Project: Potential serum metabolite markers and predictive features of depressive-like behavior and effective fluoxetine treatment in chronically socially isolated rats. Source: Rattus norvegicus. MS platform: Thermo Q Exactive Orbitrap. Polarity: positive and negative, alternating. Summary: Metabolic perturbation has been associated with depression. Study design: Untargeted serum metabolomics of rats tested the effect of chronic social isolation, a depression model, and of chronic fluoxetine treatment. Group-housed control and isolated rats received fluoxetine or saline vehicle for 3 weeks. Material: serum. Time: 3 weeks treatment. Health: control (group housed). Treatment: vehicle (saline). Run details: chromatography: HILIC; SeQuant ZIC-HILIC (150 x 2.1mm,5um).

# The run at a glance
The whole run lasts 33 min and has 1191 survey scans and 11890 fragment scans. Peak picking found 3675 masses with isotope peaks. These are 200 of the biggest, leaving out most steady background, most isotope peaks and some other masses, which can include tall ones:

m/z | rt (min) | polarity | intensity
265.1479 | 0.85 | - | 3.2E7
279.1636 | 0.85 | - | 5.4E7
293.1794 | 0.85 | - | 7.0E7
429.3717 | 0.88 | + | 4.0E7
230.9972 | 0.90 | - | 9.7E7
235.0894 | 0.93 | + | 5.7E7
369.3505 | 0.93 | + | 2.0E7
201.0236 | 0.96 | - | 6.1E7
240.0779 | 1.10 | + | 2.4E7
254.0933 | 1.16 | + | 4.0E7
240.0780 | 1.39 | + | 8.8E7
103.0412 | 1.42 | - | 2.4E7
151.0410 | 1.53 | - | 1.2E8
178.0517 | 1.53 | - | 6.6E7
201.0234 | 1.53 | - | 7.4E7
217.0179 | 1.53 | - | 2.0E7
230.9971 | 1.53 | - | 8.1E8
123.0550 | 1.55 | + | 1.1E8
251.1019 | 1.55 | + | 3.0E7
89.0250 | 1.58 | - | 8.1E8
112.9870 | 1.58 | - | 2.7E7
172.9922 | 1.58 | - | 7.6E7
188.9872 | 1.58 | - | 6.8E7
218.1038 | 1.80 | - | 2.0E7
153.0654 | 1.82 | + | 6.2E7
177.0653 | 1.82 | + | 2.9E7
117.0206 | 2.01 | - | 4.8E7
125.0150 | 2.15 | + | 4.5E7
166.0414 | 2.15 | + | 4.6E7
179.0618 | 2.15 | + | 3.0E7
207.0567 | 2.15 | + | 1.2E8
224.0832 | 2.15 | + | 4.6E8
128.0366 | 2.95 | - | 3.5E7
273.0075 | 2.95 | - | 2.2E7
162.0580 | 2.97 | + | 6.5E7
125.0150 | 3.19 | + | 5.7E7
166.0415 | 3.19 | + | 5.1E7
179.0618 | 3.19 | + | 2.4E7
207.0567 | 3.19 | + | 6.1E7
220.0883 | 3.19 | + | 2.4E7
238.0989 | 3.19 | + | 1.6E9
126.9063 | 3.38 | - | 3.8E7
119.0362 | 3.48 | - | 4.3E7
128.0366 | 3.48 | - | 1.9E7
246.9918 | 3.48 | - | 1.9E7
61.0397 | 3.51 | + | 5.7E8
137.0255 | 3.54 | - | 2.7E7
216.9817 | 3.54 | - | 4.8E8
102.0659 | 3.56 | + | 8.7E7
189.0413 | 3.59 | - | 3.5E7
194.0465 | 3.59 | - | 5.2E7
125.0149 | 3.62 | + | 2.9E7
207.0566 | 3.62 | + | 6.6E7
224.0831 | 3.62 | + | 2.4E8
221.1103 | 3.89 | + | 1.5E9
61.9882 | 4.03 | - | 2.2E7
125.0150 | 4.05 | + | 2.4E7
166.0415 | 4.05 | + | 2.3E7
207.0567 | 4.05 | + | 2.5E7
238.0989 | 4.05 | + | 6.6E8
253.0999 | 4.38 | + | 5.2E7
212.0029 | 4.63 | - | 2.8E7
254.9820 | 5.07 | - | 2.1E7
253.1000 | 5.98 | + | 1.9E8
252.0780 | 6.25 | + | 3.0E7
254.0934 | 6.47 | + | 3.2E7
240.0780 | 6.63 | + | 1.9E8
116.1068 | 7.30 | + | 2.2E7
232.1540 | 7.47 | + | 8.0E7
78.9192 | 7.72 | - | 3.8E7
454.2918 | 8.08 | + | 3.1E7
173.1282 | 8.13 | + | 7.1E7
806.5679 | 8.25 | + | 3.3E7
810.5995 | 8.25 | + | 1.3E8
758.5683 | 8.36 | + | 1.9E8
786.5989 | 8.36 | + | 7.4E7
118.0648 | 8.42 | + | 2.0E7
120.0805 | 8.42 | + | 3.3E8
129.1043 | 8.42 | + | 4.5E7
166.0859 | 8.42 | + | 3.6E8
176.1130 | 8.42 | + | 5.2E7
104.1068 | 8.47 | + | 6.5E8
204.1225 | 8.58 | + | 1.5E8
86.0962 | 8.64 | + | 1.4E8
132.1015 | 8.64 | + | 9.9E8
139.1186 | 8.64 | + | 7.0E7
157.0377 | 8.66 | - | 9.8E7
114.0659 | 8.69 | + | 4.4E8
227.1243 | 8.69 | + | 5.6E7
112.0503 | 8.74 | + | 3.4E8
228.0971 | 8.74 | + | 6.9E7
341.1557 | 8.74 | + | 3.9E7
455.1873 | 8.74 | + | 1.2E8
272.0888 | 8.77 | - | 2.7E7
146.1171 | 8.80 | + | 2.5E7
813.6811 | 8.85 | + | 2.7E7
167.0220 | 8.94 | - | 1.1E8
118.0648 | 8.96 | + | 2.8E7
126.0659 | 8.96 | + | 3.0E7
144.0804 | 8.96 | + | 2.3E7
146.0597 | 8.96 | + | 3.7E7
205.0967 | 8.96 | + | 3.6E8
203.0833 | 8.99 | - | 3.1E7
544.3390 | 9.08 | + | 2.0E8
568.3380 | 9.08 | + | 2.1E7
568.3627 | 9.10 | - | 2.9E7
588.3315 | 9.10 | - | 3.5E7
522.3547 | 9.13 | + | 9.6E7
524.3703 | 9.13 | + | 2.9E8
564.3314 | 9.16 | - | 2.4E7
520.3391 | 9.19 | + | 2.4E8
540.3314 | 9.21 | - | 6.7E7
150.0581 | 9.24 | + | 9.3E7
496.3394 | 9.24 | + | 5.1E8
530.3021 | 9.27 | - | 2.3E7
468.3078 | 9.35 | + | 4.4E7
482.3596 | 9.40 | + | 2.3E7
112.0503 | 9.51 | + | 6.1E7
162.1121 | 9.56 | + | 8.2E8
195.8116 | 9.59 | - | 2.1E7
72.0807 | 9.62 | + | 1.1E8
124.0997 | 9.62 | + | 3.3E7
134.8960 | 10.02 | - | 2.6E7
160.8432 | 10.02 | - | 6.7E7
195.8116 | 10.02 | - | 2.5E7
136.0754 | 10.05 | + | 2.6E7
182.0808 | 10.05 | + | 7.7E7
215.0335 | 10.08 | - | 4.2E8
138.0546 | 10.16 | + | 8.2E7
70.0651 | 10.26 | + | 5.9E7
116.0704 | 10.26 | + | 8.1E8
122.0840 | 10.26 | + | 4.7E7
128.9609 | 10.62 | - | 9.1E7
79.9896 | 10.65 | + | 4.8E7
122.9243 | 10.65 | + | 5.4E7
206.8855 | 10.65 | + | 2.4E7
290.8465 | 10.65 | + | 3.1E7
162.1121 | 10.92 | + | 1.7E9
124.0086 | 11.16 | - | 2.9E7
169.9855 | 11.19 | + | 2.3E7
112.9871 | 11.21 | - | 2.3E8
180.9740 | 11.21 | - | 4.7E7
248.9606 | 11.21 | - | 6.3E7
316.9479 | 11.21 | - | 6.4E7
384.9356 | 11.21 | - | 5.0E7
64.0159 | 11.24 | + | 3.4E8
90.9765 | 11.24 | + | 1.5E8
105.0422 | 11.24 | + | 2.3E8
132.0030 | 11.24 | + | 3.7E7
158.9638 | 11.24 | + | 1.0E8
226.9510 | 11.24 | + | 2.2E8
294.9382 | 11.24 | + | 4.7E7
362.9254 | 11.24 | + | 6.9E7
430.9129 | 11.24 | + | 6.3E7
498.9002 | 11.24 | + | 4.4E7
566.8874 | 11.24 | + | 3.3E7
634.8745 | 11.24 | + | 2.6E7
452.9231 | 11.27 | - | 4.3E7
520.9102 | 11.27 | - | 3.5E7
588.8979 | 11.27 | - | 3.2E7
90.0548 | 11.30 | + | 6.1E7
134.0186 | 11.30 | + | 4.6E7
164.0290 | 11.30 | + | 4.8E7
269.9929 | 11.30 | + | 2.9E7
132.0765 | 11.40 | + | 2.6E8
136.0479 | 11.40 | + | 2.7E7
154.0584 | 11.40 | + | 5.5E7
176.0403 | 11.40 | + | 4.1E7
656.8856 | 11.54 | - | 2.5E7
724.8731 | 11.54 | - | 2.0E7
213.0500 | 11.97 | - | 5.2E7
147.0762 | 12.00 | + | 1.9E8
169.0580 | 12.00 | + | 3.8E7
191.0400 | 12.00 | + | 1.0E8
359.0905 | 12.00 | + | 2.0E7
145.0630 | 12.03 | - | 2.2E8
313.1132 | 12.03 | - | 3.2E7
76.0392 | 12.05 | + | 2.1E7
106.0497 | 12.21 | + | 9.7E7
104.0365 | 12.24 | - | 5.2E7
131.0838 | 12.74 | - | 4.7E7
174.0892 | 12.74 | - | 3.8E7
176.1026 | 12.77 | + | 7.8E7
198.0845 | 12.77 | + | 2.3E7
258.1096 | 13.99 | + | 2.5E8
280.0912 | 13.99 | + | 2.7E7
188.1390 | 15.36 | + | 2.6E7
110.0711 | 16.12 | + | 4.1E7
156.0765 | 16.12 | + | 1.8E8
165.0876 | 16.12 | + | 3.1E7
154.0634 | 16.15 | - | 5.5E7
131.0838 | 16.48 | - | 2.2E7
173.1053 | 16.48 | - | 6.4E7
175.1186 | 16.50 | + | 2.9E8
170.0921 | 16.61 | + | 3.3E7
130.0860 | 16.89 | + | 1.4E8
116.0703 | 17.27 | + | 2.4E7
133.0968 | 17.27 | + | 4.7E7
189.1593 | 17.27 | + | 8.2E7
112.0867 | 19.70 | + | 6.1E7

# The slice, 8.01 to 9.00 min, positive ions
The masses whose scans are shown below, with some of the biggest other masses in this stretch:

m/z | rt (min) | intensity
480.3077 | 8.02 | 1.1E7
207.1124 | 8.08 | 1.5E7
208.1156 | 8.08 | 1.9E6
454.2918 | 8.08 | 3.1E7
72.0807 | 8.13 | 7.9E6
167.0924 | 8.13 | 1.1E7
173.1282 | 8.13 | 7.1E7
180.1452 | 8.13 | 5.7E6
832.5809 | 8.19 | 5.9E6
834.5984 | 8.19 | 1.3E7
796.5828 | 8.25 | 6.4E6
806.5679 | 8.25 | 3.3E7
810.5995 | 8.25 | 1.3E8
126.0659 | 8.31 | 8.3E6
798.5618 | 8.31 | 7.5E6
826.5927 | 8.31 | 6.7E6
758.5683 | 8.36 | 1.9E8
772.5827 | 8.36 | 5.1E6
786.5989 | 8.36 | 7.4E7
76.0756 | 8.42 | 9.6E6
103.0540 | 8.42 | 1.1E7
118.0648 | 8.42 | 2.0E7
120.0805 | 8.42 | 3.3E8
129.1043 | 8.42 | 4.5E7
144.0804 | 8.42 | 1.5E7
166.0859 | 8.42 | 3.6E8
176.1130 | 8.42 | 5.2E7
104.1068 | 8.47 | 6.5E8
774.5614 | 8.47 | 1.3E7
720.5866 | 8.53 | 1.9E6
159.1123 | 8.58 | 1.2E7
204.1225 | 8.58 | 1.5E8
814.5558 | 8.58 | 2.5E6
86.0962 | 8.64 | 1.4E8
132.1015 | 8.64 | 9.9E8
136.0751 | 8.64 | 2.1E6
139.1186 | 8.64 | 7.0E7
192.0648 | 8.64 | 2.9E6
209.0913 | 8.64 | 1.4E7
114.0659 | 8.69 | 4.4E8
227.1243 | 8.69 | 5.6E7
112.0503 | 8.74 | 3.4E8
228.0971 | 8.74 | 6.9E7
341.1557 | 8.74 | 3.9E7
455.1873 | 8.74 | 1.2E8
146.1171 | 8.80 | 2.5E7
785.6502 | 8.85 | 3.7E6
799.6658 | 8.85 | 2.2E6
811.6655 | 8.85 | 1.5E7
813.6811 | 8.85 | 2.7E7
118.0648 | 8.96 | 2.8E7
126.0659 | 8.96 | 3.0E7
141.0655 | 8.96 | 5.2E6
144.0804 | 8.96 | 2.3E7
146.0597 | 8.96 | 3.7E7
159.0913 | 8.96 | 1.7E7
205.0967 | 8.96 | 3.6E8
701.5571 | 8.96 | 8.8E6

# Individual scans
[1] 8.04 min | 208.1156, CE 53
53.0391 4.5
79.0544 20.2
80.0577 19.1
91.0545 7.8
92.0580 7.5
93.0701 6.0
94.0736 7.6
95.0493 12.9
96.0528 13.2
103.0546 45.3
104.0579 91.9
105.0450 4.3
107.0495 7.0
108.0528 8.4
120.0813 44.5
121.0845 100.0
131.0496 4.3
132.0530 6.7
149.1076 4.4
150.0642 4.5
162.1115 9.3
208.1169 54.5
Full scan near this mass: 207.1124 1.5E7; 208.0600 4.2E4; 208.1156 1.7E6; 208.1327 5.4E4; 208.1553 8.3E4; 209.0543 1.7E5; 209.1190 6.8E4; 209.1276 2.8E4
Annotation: Likely formula C11H14N2O2 ([M+H]+, ion C11H15N2O2+). What was isolated is the M+1 isotope of that ion.

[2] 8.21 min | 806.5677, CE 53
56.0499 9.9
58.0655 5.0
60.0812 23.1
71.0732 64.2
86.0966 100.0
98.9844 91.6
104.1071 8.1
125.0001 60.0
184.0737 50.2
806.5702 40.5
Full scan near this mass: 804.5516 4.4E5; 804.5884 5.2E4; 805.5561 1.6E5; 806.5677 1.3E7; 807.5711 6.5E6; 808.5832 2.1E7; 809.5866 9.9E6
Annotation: phosphatidylcholine; PC 38:6; C46H80NO8P; [M+H]+.

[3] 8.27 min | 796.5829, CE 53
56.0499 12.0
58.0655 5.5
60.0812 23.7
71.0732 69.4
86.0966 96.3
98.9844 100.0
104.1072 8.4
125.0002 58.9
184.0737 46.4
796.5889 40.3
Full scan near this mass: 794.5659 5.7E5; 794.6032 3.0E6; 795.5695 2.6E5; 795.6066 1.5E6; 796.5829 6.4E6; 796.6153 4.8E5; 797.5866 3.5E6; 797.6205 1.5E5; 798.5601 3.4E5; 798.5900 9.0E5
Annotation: Fragments: 184.0737 C5H15NO4P+, 125.0002 C2H6O4P+, 98.9844 H4O4P+, 86.0966 C5H12N+, 60.0812 C3H10N+, 56.0499 C3H6N+. Best ion formula, uncertain: C45H83NO8P+.

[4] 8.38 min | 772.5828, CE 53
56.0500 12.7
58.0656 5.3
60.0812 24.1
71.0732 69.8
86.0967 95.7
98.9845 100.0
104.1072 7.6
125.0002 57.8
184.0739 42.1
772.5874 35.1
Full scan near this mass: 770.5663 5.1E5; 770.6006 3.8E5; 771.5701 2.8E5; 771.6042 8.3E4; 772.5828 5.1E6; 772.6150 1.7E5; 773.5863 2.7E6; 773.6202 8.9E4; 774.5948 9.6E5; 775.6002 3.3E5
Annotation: Likely formula C43H82NO8P ([M+H]+, ion C43H83NO8P+).

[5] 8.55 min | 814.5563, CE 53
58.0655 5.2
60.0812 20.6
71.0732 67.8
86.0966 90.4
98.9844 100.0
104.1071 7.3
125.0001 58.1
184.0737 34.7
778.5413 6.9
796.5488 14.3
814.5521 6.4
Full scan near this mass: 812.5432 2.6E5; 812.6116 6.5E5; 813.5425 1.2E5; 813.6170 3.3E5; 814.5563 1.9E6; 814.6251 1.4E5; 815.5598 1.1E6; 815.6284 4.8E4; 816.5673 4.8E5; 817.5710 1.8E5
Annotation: Fragment formulas: 125.0001 C2H6O4P+, 98.9844 H4O4P+, 86.0966 C5H12N+. [M+H]+ of PC 36:4;O2, C44H80NO10P.

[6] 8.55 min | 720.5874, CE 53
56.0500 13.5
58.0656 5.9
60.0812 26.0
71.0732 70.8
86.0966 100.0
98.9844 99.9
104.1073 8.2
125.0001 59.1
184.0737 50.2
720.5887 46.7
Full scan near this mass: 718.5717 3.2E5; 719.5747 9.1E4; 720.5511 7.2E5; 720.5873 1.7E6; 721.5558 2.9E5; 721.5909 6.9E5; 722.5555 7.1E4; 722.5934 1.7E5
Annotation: Fragment formulas: 125.0001 C2H6O4P+, 98.9844 H4O4P+, 86.0966 C5H12N+. Level 3: PC O-32:0 | C40H82NO7P | [M+H]+.

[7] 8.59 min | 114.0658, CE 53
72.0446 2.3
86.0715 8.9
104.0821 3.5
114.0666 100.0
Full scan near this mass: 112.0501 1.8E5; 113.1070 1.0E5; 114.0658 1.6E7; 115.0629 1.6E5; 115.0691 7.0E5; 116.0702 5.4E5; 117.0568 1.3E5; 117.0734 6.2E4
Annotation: Fragment formulas: 86.0715 C3H8N3+, 72.0446 C3H6NO+. The ion is C4H8N3O+. Possibly formed in the source.

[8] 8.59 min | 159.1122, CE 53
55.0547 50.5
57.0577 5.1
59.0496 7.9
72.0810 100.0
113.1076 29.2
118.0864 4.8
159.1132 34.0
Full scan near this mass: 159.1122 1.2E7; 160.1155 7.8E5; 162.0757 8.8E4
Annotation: Assigned ions: 113.1076 C6H13N2+, 72.0810 C4H10N+, 55.0547 C4H7+. Likely formula C7H14N2O2 ([M+H]+, ion C7H15N2O2+). Class: Carboxylic acids and derivatives.
Structure candidates for C7H14N2O2 [M+H]+, most likely first: C=C(N)NC(C(=O)O)C(C)C (in silico): 22% | something else: 78%

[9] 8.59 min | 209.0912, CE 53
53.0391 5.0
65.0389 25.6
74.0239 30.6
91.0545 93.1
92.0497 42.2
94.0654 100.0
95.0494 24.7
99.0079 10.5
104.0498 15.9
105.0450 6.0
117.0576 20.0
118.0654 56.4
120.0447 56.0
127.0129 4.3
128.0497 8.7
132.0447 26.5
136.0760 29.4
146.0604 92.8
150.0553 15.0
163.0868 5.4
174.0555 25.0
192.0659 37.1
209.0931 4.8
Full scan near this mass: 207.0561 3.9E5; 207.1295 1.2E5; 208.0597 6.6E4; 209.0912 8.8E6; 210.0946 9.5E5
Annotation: Fragment formulas: 146.0604 C9H8NO+, 94.0654 C6H8N+, 91.0545 C7H7+. Level 2: Kynurenine | C10H12N2O3 | [M+H]+ | C(C(=O)c1ccccc1N)C(N)C(=O)O

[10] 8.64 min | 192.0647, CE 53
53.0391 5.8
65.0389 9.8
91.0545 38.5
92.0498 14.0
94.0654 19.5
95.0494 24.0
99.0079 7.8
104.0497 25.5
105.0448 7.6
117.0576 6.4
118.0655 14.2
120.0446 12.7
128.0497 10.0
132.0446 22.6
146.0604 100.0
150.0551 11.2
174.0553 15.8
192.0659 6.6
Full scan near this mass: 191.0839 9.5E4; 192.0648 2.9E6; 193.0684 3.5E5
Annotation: Appears at about the same time as scan 9, and together they fit one molecule, C10H12N2O3, as [M+H]+ there and [M+H-NH3]+ here. The ion is then C10H10NO3+.

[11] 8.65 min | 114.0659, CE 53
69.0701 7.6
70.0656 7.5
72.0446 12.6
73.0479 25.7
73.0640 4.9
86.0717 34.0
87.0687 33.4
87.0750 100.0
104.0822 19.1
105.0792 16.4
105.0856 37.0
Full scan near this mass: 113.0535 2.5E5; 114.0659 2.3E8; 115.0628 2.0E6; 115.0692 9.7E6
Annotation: The ion is C4H8N3O+. This scan alone may not settle the call. Some main peaks are unassigned, so the spectrum may be mixed.

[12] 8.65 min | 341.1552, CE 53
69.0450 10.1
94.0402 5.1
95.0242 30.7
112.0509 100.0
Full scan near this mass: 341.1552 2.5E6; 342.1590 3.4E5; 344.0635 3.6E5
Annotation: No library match. No formula scored well.

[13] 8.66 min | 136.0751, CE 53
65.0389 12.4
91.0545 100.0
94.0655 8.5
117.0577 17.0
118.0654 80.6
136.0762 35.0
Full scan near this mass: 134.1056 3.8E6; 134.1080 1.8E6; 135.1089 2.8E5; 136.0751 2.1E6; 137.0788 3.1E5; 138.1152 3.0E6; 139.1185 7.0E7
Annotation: Peaks explained: 118.0654 C8H8N+, 94.0655 C6H8N+, 91.0545 C7H7+, 65.0389 C5H5+. The ion is C8H10NO+. Possibly formed in the source.

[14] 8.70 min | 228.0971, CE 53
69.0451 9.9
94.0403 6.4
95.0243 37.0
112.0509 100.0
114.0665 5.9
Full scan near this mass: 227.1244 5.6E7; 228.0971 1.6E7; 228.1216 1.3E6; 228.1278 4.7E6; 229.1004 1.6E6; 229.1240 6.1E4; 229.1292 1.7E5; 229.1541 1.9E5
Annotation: Fragments: 112.0509 C4H6N3O+, 95.0243 C4H3N2O+, 94.0403 C4H4N3+, 69.0451 C3H5N2+. Level 2: Deoxycytidine | C9H13N3O4 | [M+H]+ | c1cn(C2CC(O)C(CO)O2)c(O)nc1=N. Belongs to Nucleosides, nucleotides, and analogues / Pyrimidine nucleosides.

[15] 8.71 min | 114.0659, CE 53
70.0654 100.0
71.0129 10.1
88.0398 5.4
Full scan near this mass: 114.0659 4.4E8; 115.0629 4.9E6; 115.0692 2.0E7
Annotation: The ion is C4H8N3O+. Possibly formed in the source.

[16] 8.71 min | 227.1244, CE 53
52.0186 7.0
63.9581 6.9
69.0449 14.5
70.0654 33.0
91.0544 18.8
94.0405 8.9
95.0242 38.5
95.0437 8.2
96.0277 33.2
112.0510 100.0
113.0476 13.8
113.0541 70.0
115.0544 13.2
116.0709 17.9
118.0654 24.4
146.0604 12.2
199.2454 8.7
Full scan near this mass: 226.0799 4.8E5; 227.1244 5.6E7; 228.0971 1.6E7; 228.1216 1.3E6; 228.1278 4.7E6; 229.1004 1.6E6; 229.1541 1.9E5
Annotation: The ion is C8H15N6O2+. This scan alone may not settle the call.

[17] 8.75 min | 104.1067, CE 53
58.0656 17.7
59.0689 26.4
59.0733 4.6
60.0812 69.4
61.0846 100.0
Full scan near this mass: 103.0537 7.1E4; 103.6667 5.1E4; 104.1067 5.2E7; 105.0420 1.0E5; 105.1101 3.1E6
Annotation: Peaks explained: 60.0812 C3H10N+, 58.0656 C3H8N+. Best structure, with high confidence: Choline, C[N+](C)(C)CCO (C5H14NO, [M]+). Some main peaks are unassigned, so the spectrum may be mixed.

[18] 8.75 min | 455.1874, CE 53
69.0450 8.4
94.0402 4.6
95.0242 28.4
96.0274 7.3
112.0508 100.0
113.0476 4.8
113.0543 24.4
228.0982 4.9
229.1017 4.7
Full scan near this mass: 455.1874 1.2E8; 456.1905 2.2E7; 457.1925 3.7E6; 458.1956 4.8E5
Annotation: Comes out with scan 14, and together they fit one molecule, C9H13N3O4, as [M+H]+ there and [2M+H]+ here. The ion is then C18H27N6O8+.

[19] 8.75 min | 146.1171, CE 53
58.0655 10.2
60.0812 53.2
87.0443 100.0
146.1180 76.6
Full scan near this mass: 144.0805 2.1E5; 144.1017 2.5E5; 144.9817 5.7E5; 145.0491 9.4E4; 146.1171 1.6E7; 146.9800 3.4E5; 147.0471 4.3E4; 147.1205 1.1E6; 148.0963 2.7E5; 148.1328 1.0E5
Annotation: Peaks explained: 87.0443 C4H7O2+, 60.0812 C3H10N+. The ion is C7H16NO2+.

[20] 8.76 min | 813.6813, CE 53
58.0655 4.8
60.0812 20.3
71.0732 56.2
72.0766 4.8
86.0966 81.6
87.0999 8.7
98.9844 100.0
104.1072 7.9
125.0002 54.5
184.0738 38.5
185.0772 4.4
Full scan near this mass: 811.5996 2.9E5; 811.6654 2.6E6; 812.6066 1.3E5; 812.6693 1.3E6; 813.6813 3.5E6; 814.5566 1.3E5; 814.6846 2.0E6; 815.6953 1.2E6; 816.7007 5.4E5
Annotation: [M+H]+ of SM 42:2;O2, C47H93N2O6P. This scan alone may not settle the call.

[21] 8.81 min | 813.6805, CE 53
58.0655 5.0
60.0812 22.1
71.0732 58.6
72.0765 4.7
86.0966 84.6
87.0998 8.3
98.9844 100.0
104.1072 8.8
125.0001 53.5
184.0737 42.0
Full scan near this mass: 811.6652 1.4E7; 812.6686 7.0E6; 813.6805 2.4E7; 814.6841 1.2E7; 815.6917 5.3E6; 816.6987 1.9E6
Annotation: [M+H]+ of SM 42:2;O2, C47H93N2O6P. This scan alone may not settle the call.

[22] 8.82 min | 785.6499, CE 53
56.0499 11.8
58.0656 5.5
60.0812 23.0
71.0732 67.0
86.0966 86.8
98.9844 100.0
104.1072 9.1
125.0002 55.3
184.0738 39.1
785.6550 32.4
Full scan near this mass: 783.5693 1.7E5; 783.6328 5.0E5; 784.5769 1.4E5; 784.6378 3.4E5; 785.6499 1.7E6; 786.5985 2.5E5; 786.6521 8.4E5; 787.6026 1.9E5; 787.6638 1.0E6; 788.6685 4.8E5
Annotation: Fragment formulas: 98.9844 H4O4P+, 86.0966 C5H12N+. Likely the lipid SM 40:2;O2 (C45H90N2O6P, [M]+).

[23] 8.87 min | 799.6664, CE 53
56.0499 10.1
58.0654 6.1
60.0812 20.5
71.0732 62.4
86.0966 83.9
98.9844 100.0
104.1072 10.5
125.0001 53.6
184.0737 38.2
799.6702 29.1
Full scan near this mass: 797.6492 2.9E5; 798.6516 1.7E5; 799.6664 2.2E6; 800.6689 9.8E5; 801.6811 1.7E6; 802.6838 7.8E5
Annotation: Peaks explained: 184.0737 C5H15NO4P+, 125.0001 C2H6O4P+, 98.9844 H4O4P+, 86.0966 C5H12N+. The ion is C46H92N2O6P+.

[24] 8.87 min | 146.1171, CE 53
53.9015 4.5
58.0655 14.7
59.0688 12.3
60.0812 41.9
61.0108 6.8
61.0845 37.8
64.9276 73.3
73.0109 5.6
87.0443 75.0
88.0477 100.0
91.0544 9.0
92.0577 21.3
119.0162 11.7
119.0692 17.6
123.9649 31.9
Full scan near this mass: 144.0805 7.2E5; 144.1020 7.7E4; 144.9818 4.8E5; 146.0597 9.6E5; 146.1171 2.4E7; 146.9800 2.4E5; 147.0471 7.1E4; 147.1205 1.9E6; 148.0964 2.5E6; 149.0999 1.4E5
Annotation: Peaks explained: 87.0443 C4H7O2+, 60.0812 C3H10N+, 58.0655 C3H8N+. The ion is C7H16NO2+. Some main peaks are unassigned, so the spectrum may be mixed.

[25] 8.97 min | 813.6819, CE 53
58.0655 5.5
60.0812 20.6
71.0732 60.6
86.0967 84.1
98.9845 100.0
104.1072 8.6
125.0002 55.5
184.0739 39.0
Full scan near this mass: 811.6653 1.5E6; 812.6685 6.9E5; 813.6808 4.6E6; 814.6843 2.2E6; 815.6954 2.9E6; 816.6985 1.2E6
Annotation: [M+H]+ of SM 42:2;O2, C47H93N2O6P. This scan alone may not settle the call.

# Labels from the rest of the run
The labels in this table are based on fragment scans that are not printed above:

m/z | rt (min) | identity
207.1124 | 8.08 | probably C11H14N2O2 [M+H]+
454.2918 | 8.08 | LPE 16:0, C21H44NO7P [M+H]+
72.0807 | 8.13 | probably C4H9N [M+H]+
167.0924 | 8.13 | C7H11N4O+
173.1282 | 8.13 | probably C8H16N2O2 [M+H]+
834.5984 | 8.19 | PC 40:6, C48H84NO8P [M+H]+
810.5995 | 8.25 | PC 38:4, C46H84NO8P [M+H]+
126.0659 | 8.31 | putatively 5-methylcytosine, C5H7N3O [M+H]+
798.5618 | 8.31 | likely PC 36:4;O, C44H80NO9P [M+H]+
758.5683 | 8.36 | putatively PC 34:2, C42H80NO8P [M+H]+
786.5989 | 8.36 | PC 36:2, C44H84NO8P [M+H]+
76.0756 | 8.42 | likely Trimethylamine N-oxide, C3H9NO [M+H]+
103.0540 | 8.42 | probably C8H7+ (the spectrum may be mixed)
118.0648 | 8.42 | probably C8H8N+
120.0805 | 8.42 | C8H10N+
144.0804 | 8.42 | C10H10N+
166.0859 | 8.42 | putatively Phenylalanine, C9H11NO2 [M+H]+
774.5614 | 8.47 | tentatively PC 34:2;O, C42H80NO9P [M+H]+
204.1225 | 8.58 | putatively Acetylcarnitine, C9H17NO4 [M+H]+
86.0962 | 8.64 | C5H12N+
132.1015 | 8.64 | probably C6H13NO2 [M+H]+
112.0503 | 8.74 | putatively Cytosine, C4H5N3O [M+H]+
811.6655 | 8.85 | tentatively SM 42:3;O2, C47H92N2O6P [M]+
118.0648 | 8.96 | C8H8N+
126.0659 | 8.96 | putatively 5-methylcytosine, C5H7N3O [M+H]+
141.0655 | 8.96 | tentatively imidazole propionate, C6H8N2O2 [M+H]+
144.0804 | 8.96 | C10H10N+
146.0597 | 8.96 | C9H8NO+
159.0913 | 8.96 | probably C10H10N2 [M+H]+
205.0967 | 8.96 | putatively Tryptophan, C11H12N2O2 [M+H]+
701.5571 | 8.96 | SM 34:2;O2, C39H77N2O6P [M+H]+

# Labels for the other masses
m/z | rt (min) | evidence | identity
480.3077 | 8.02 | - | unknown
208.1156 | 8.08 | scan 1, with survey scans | probably an isotope peak of 207.1124
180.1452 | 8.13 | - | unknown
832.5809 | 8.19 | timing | probably [M+Na]+ of the molecule that gives 810.5995 (PC 38:4)
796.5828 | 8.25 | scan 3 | tentatively C45H83NO8P+
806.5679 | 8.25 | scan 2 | PC 38:6, C46H80NO8P [M+H]+
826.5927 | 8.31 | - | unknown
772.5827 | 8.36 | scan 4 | probably C43H82NO8P [M+H]+
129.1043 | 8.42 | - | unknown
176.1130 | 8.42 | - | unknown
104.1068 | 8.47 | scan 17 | likely Choline, C5H14NO [M]+ (the spectrum may be mixed)
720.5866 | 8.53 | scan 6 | PC O-32:0, C40H82NO7P [M+H]+
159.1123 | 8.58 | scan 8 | probably C7H14N2O2 [M+H]+
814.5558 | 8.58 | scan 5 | PC 36:4;O2, C44H80NO10P [M+H]+
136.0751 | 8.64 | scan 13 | C8H10NO+
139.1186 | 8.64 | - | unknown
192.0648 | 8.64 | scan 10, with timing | probably [M+H-NH3]+ of the molecule that gives 209.0913 (putatively Kynurenine)
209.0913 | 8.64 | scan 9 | putatively Kynurenine, C10H12N2O3 [M+H]+
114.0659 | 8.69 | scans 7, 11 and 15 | C4H8N3O+
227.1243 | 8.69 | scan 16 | probably C8H15N6O2+
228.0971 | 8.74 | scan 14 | putatively Deoxycytidine, C9H13N3O4 [M+H]+
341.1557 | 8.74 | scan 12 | unknown
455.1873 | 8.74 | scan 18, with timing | probably [2M+H]+ of the molecule that gives 228.0971 (putatively Deoxycytidine)
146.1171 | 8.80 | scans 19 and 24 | C7H16NO2+
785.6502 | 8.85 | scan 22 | likely SM 40:2;O2, C45H90N2O6P [M]+
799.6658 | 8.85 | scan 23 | C46H92N2O6P+
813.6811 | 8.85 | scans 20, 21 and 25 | likely SM 42:2;O2, C47H93N2O6P [M+H]+

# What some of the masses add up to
- At 8.25 min, 2 masses probably come from one molecule, PC 38:4 (C46H84NO8P): 810.5995 [M+H]+ and 832.5809 [M+Na]+.
- At 8.64 min, 2 masses probably come from one molecule, putatively Kynurenine (C10H12N2O3): 209.0913 [M+H]+ and 192.0648 [M+H-NH3]+.
- At 8.74 min, 2 masses probably come from one molecule, putatively Deoxycytidine (C9H13N3O4): 228.0971 [M+H]+ and 455.1873 [2M+H]+.